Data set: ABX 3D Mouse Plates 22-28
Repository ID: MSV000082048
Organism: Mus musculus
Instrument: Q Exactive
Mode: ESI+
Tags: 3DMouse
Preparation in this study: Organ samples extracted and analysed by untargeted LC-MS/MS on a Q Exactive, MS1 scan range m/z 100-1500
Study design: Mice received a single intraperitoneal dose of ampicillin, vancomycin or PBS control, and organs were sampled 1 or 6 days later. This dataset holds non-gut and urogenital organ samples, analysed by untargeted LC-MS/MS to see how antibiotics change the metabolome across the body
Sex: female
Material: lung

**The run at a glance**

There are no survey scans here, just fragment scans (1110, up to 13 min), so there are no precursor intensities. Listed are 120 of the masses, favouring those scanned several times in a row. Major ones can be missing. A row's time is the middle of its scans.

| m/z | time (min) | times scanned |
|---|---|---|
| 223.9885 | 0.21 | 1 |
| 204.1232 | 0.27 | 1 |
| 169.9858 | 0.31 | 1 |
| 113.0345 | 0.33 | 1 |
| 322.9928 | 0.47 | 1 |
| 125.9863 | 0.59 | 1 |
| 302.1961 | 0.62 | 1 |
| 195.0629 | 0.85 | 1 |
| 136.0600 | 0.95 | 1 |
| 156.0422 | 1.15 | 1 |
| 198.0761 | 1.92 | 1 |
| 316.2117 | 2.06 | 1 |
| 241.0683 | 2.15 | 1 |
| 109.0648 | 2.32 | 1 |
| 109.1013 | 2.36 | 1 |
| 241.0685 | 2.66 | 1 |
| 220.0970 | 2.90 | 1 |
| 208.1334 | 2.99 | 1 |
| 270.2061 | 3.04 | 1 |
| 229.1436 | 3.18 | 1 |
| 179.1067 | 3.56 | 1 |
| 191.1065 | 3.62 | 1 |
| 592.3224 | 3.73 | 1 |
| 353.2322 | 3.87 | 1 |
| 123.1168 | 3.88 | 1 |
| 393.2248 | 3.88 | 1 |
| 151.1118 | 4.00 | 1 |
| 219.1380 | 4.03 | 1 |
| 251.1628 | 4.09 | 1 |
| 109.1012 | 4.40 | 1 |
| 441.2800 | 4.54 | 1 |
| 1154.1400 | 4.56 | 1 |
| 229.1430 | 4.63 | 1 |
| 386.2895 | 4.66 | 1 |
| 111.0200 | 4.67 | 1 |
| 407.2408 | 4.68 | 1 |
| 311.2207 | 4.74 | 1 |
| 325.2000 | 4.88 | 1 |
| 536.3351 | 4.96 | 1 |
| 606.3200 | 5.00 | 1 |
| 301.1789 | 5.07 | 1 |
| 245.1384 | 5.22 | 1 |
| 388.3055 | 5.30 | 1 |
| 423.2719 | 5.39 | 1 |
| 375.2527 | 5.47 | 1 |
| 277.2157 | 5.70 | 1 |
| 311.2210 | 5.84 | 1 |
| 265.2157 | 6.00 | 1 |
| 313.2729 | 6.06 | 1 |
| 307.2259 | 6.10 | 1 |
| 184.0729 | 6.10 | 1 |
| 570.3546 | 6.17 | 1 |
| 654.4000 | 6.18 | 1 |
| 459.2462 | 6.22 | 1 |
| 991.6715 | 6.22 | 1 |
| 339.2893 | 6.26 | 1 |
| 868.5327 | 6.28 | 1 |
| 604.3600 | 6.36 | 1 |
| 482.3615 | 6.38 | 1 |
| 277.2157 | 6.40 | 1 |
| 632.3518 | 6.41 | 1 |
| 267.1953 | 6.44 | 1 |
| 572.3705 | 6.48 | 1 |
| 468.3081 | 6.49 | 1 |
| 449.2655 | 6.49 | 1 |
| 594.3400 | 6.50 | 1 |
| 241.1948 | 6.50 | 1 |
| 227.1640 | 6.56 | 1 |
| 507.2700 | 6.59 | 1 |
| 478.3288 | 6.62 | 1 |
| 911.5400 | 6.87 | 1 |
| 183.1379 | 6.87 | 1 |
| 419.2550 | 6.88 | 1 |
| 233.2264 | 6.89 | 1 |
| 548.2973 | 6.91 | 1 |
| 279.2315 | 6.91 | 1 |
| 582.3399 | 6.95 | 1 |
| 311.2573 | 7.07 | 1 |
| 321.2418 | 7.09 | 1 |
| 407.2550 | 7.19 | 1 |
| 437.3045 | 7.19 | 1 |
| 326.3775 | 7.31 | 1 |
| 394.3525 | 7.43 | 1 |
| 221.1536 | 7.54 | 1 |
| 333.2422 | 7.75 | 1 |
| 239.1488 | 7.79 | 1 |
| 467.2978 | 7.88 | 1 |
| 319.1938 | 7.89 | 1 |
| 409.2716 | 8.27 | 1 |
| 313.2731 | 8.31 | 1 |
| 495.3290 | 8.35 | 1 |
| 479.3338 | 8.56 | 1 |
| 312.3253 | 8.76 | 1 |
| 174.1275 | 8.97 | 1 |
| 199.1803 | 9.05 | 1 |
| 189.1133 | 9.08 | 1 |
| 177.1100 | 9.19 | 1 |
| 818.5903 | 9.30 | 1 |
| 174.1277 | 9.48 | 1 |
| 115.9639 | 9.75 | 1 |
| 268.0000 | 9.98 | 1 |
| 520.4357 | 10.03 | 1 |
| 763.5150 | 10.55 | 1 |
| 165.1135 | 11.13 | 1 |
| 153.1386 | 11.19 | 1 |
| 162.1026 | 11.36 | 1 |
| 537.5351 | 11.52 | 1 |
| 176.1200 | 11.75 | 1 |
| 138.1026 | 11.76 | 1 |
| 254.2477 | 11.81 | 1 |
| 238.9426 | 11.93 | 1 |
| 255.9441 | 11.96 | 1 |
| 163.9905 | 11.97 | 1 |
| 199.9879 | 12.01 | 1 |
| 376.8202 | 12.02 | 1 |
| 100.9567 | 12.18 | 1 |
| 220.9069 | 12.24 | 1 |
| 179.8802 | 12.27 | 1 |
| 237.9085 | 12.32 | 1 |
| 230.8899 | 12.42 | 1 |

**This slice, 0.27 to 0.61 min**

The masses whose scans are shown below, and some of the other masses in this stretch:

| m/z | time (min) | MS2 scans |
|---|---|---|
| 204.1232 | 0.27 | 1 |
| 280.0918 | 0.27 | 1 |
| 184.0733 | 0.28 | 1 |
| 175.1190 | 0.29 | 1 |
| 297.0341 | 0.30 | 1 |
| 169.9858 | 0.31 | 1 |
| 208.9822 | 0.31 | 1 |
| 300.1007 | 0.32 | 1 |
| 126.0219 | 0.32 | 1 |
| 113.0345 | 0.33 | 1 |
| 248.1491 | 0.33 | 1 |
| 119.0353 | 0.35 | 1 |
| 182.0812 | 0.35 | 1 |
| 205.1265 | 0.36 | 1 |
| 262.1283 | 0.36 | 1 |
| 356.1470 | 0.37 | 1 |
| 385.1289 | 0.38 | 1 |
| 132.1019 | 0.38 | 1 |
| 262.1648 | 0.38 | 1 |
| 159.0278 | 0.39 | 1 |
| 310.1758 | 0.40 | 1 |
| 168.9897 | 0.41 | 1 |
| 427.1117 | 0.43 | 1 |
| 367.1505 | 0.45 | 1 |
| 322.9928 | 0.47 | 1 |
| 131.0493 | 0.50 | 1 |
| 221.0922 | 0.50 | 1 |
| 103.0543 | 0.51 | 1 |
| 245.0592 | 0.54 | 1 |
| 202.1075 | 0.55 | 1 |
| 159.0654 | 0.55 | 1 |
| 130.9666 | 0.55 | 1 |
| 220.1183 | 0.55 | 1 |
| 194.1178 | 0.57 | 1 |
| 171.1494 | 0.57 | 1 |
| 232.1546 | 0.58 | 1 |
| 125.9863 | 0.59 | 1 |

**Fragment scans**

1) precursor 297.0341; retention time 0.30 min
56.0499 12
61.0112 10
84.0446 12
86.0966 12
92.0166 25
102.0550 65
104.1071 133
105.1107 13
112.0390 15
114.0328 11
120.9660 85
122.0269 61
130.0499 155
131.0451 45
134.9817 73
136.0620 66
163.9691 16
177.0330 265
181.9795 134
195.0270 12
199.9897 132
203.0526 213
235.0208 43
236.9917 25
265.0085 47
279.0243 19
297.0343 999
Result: Ion formula C7H15NaO9P+; adduct and structure open. This ion alone may not settle the call.

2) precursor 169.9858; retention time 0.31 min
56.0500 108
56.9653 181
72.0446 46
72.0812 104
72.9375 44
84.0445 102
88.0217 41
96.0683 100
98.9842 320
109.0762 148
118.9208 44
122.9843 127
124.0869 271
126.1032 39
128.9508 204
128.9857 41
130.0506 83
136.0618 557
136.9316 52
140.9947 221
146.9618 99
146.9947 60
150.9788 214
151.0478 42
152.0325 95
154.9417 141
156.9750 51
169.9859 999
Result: Likely inorganic or metal-containing ion. A better scan would help confirm this.

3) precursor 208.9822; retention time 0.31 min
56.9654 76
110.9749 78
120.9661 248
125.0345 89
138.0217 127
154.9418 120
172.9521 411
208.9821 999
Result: C3H7NaO7P+; most likely C3H7O7P as [M+Na]+. No structure assigned.

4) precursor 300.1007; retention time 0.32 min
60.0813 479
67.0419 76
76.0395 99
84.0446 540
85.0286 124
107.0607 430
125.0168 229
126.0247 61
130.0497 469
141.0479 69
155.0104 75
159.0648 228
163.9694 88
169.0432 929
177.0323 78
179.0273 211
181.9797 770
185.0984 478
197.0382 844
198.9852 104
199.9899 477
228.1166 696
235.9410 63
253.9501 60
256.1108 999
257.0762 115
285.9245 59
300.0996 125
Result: Neutral losses: CO2 to 256.1108. Fragments with one fitting formula: 130.0497 C5H8NO3+, 107.0607 C6H7N2+, 85.0286 C4H5O2+, 84.0446 C4H6NO+, 76.0395 C2H6NO2+, 60.0813 C3H10N+. Ranked ion formulas (unconfirmed): C12H18N3O4S+, score 0.49.

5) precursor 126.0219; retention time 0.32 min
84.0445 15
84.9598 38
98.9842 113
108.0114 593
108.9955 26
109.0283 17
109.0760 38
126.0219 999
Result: C2H7NO3S, seen as [M+H]+; assigned to Taurine, NCCS(=O)(=O)O. Class: Organic sulfonic acids and derivatives.
Fragment ions:
126.0219 precursor
108.9955 C2H5O3S+ (loss of NH3)
108.0114 C2H6NO2S+ (loss of H2O)
Possible structures for C2H7NO3S [M+H]+ (probability):
Taurine, NCCS(=O)(=O)O (0.97)
none of these (0.03)

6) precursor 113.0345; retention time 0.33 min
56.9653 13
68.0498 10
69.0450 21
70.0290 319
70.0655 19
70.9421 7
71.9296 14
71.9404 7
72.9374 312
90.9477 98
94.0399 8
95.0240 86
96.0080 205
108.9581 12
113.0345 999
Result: Likely Uracil, O=c1cc[nH]c(=O)[nH]1 (C4H4N2O2, [M+H]+). Class: Diazines.
Fragment ions:
113.0345 precursor
96.0080 C4H2NO2+ (loss of NH3)
95.0240 C4H3N2O+ (loss of H2O)
70.0290 C3H4NO+ (loss of HNCO)
69.0450 C3H5N2+ (loss of CO2)
Possible structures for C4H4N2O2 [M+H]+ (probability):
Uracil, O=c1cc[nH]c(=O)[nH]1 (0.78)
none of these (0.22)

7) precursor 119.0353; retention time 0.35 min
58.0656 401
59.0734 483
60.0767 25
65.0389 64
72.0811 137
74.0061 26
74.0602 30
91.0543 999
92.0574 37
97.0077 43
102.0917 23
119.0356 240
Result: Ion formula C5H3N4+; adduct and structure open. This ion alone may not settle the call.

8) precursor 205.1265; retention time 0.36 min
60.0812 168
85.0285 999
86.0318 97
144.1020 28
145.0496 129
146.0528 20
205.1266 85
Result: Ion formula C9H18NO4+; adduct and structure open. Class: Carboxylic acids and derivatives. What was isolated is the M+1 isotope of that ion.

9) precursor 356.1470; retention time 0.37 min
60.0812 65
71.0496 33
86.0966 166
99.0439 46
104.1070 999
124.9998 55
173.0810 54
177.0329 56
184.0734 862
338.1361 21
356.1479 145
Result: Tentatively the lipid LPC 5:1;O (C13H26NO8P, [M+H]+).
Fragment ions:
356.1479 precursor
184.0734 C5H15NO4P+ (loss of C8H12O4)
173.0810 C8H13O4+ (loss of C5H14NO4P)
124.9998 C2H6O4P+
104.1070 C5H14NO+
99.0439 C5H7O2+
86.0966 C5H12N+
60.0812 C3H10N+

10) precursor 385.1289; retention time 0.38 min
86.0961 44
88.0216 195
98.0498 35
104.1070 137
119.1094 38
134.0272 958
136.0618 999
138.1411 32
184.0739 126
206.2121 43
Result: Likely S-adenosylhomocysteine, Nc1ncnc2c1ncn2C1OC(CSCCC(N)C(=O)O)C(O)C1O (C14H20N6O5S, [M+H]+). Class: 5'-deoxyribonucleosides.
Fragment ions:
136.0618 C5H6N5+ protonated adenine
134.0272 C4H8NO2S+
104.1070 C5H14NO+
88.0216 C3H6NS+
86.0961 C5H12N+
Possible structures for C14H20N6O5S [M+H]+ (probability):
S-adenosylhomocysteine, Nc1ncnc2c1ncn2C1OC(CSCCC(N)C(=O)O)C(O)C1O (0.90)
none of these (0.10)

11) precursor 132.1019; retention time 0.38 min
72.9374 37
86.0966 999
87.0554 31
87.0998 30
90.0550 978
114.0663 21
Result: Tentatively Leucine, CC(C)CC(N)C(=O)O or a related isomer (C6H13NO2, [M+H]+). Class: Carboxylic acids and derivatives.
Fragment ions:
90.0550 C3H8NO2+ (loss of C3H6)
86.0966 C5H12N+ (loss of CH2O2)

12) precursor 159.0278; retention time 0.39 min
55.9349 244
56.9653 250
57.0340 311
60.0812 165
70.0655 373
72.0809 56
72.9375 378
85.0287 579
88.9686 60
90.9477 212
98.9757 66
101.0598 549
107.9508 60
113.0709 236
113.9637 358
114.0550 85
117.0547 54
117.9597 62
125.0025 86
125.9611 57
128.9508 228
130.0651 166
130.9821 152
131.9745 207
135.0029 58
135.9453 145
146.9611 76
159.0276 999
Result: Likely inorganic or metal-containing ion. A better scan would help confirm this.

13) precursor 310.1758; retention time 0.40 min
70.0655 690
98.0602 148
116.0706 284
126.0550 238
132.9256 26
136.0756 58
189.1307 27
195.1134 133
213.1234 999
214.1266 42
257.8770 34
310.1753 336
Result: [M+H]+ of C15H23N3O4; probably Pro-Pro-Pro, O=C(O)C1CCCN1C(=O)C1CCCN1C(=O)C1CCCN1 or a near isomer. Class: Polypeptides.
Fragment ions:
310.1753 precursor
213.1234 C10H17N2O3+ (loss of C5H7NO)
195.1134 C10H15N2O2+ (loss of C5H9NO2)
136.0756 C8H10NO+ (loss of C7H14N2O3)
126.0550 C6H8NO2+ (loss of C9H16N2O2)
116.0706 C5H10NO2+ (loss of C10H14N2O2)
98.0602 C5H8NO+
70.0655 C4H8N+

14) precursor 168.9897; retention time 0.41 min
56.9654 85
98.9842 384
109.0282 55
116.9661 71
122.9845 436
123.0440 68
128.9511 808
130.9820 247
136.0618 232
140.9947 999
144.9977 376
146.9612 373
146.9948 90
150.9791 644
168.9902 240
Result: C3H6O6P+; most likely C3H5O6P as [M+H]+. No structure assigned.
Fragment ions:
168.9902 precursor
150.9791 C3H4O5P+ (loss of H2O)
140.9947 C2H6O5P+ (loss of CO)
122.9845 C2H4O4P+ (loss of CH2O2)
98.9842 H4O4P+ (loss of C3H2O2)
Possible structures (probability):
O=C(CO)C(=O)P(=O)(O)O as [M+H]+ (in silico) (0.04)
Phosphoenolpyruvate, C=C(OP(=O)(O)O)C(=O)O as [M+H]+ (0.04)
2-phosphoglyceric acid, O=C(O)C(CO)OP(=O)(O)O as [M+H-H2O]+ (0.04)
O=CC(C=O)OP(=O)(O)O as [M+H]+ (in silico) (0.03)
none of these (0.85)

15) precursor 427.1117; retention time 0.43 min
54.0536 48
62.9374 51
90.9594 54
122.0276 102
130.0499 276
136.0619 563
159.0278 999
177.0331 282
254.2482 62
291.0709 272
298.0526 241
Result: Fragments with one fitting formula: 136.0619 C5H6N5+, 130.0499 C5H8NO3+.

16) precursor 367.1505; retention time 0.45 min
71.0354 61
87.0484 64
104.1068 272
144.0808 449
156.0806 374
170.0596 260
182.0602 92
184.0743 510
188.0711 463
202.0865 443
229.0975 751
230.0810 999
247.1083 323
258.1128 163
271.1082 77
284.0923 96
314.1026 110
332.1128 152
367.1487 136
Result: Neutral losses: H2O + NH3 to 332.1128. Fragments with one fitting formula: 156.0806 C11H10N+, 144.0808 C10H10N+, 104.1068 C5H14NO+.

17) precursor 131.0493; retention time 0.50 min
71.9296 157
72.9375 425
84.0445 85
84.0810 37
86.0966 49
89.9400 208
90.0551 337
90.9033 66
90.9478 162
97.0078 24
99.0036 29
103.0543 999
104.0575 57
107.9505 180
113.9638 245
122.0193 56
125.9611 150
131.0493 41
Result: Ion formula C9H7O+; adduct and structure open. Much of the strong signal is not assigned to this ion.

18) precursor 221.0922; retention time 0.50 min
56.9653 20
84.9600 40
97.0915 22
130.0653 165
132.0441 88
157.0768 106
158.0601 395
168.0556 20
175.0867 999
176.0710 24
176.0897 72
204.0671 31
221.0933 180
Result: [M+H]+ of C11H12N2O3; best candidate, uncertain: Oxindolylalanine, NC(CC1C(=O)Nc2ccccc21)C(=O)O. Class: Indoles and derivatives.
Fragment ions:
221.0933 precursor
175.0867 C10H11N2O+ (loss of CH2O2)
158.0601 C10H8NO+ (loss of CH5NO2)
157.0768 C10H9N2+ (loss of CH2O2 + H2O)
132.0441 C8H6NO+ (loss of C3H7NO2)
130.0653 C9H8N+ (loss of C2H5NO3)
Possible structures for C11H12N2O3 [M+H]+ (probability):
Oxindolylalanine, NC(CC1C(=O)Nc2ccccc21)C(=O)O (0.64)
O=C(O)C1CC2c3ccccc3NOC2N1 (0.04)
2-(3-amino-2-oxo-3,4-dihydro-1H-quinolin-4-yl)acetic acid, NC1C(=O)Nc2ccccc2C1CC(=O)O (0.04)
O=C(O)C1CC2(O)c3ccccc3NC2N1 (0.03)
none of these (0.25)

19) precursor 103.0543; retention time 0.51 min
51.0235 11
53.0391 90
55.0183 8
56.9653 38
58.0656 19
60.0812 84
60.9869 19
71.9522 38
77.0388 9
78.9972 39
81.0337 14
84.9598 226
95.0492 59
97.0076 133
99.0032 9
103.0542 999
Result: Ion formula C8H7+; adduct and structure open. A better scan would help confirm this.

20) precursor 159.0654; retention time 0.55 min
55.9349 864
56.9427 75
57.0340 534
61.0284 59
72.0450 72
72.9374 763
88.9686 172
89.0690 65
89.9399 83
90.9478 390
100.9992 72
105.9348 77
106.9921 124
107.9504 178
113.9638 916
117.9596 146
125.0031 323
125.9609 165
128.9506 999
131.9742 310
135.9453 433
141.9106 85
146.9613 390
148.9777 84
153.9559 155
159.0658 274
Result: Ion formula probably C7H11O4+. A better scan would help confirm this. Much of the strong signal is not assigned to this ion.

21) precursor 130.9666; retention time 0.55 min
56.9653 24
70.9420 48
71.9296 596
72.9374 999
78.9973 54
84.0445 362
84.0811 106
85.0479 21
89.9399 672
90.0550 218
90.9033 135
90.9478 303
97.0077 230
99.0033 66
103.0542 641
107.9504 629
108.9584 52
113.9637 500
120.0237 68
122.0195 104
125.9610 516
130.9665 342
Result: Probably not a sample metabolite as such: iron adduct ion, FeC2H5NO2+.

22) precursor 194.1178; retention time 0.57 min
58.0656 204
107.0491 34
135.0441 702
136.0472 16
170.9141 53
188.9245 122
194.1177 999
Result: Tentatively (4-carboxyphenyl)methyl-trimethylazanium, C[N+](C)(C)Cc1ccc(C(=O)O)cc1 or a related isomer (C11H16NO2, [M]+). Class: Benzene and substituted derivatives.
Fragment ions:
194.1177 precursor
135.0441 C8H7O2+ (loss of C3H9N)
107.0491 C7H7O+ (loss of C4H9NO)
58.0656 C3H8N+ (loss of C8H8O2)
Possible structures for C11H16NO2 [M]+ (probability):
(4-carboxyphenyl)methyl-trimethylazanium, C[N+](C)(C)Cc1ccc(C(=O)O)cc1 (0.39)
(3-carboxyphenyl)methyl-trimethylazanium, C[N+](C)(C)Cc1cccc(C(=O)O)c1 (0.03)
none of these (0.58)

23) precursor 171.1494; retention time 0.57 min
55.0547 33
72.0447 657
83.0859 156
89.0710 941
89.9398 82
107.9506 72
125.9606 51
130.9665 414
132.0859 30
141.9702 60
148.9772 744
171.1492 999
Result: [M+H]+ of C9H18N2O; best candidate, uncertain: 3-Cyclohexyl-1,1-dimethylurea, CN(C)C(=O)NC1CCCCC1.
Fragment ions:
171.1492 precursor
89.0710 C3H9N2O+ (loss of C6H10)
83.0859 C6H11+ (loss of C3H8N2O)
72.0447 C3H6NO+ (loss of C6H13N)
Possible structures for C9H18N2O [M+H]+ (probability):
3-Cyclohexyl-1,1-dimethylurea, CN(C)C(=O)NC1CCCCC1 (0.59)
none of these (0.41)

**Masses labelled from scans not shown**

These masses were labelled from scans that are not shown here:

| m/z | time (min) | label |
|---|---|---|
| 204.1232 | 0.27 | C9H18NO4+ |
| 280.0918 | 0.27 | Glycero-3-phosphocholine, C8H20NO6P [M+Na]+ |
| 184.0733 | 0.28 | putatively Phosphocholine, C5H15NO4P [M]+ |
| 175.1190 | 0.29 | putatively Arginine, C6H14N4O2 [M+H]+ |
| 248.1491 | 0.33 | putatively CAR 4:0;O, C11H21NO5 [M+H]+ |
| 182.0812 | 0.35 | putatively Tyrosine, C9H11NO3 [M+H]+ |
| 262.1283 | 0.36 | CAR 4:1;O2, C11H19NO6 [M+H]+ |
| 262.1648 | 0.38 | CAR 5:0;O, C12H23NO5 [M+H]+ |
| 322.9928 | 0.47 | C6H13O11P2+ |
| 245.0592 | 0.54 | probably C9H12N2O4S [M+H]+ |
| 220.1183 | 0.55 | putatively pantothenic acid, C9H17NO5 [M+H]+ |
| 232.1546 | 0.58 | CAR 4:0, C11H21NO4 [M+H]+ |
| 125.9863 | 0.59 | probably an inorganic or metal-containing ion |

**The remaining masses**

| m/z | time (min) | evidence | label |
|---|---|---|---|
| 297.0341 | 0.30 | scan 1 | probably C7H15NaO9P+ |
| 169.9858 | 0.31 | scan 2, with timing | probably [M+2Na-H]+ of the molecule that gives 126.0219 (Taurine) |
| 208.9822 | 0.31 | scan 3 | probably C3H7O7P [M+Na]+ |
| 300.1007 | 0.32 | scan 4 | not assigned |
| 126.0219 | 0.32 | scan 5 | Taurine, C2H7NO3S [M+H]+ |
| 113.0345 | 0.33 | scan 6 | likely Uracil, C4H4N2O2 [M+H]+ |
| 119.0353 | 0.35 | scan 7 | probably C5H3N4+ |
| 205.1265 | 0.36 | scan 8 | perhaps an isotope peak of C9H18NO4+ |
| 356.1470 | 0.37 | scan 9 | tentatively LPC 5:1;O, C13H26NO8P [M+H]+ |
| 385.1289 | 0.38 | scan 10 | likely S-adenosylhomocysteine, C14H20N6O5S [M+H]+ |
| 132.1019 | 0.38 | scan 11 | tentatively Leucine or an isomer, C6H13NO2 [M+H]+ |
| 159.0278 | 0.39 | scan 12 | probably an inorganic or metal-containing ion |
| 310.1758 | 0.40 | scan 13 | likely Pro-Pro-Pro or an isomer, C15H23N3O4 [M+H]+ |
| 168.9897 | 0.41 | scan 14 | probably C3H5O6P [M+H]+ |
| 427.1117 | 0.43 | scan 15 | not assigned |
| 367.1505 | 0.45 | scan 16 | not assigned |
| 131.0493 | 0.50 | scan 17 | probably C9H7O+ (the spectrum may be mixed) |
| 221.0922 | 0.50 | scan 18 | tentatively Oxindolylalanine, C11H12N2O3 [M+H]+ |
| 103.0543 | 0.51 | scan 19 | probably C8H7+ |
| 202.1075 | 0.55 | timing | probably [M+H-H2O]+ of the molecule that gives 220.1183 (putatively pantothenic acid) |
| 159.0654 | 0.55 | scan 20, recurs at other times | tentatively C7H11O4+ (the spectrum may be mixed) (perhaps background, or a peak's tail) |
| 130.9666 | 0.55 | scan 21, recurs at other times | probably an iron adduct ion (perhaps background, or a peak's tail) |
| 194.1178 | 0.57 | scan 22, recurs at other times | tentatively (4-carboxyphenyl)methyl-trimethylazanium or an isomer, C11H16NO2 [M]+, usually a lab contaminant (perhaps background, or a peak's tail) |
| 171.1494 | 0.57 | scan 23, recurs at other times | tentatively 3-Cyclohexyl-1,1-dimethylurea, C9H18N2O [M+H]+ (perhaps background, or a peak's tail) |

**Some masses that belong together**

- At 0.32 min, 2 masses probably come from one molecule, Taurine (C2H7NO3S): 126.0219 [M+H]+ and 169.9858 [M+2Na-H]+.
- At 0.55 min, 2 masses probably come from one molecule, putatively pantothenic acid (C9H17NO5): 220.1183 [M+H]+ and 202.1075 [M+H-H2O]+.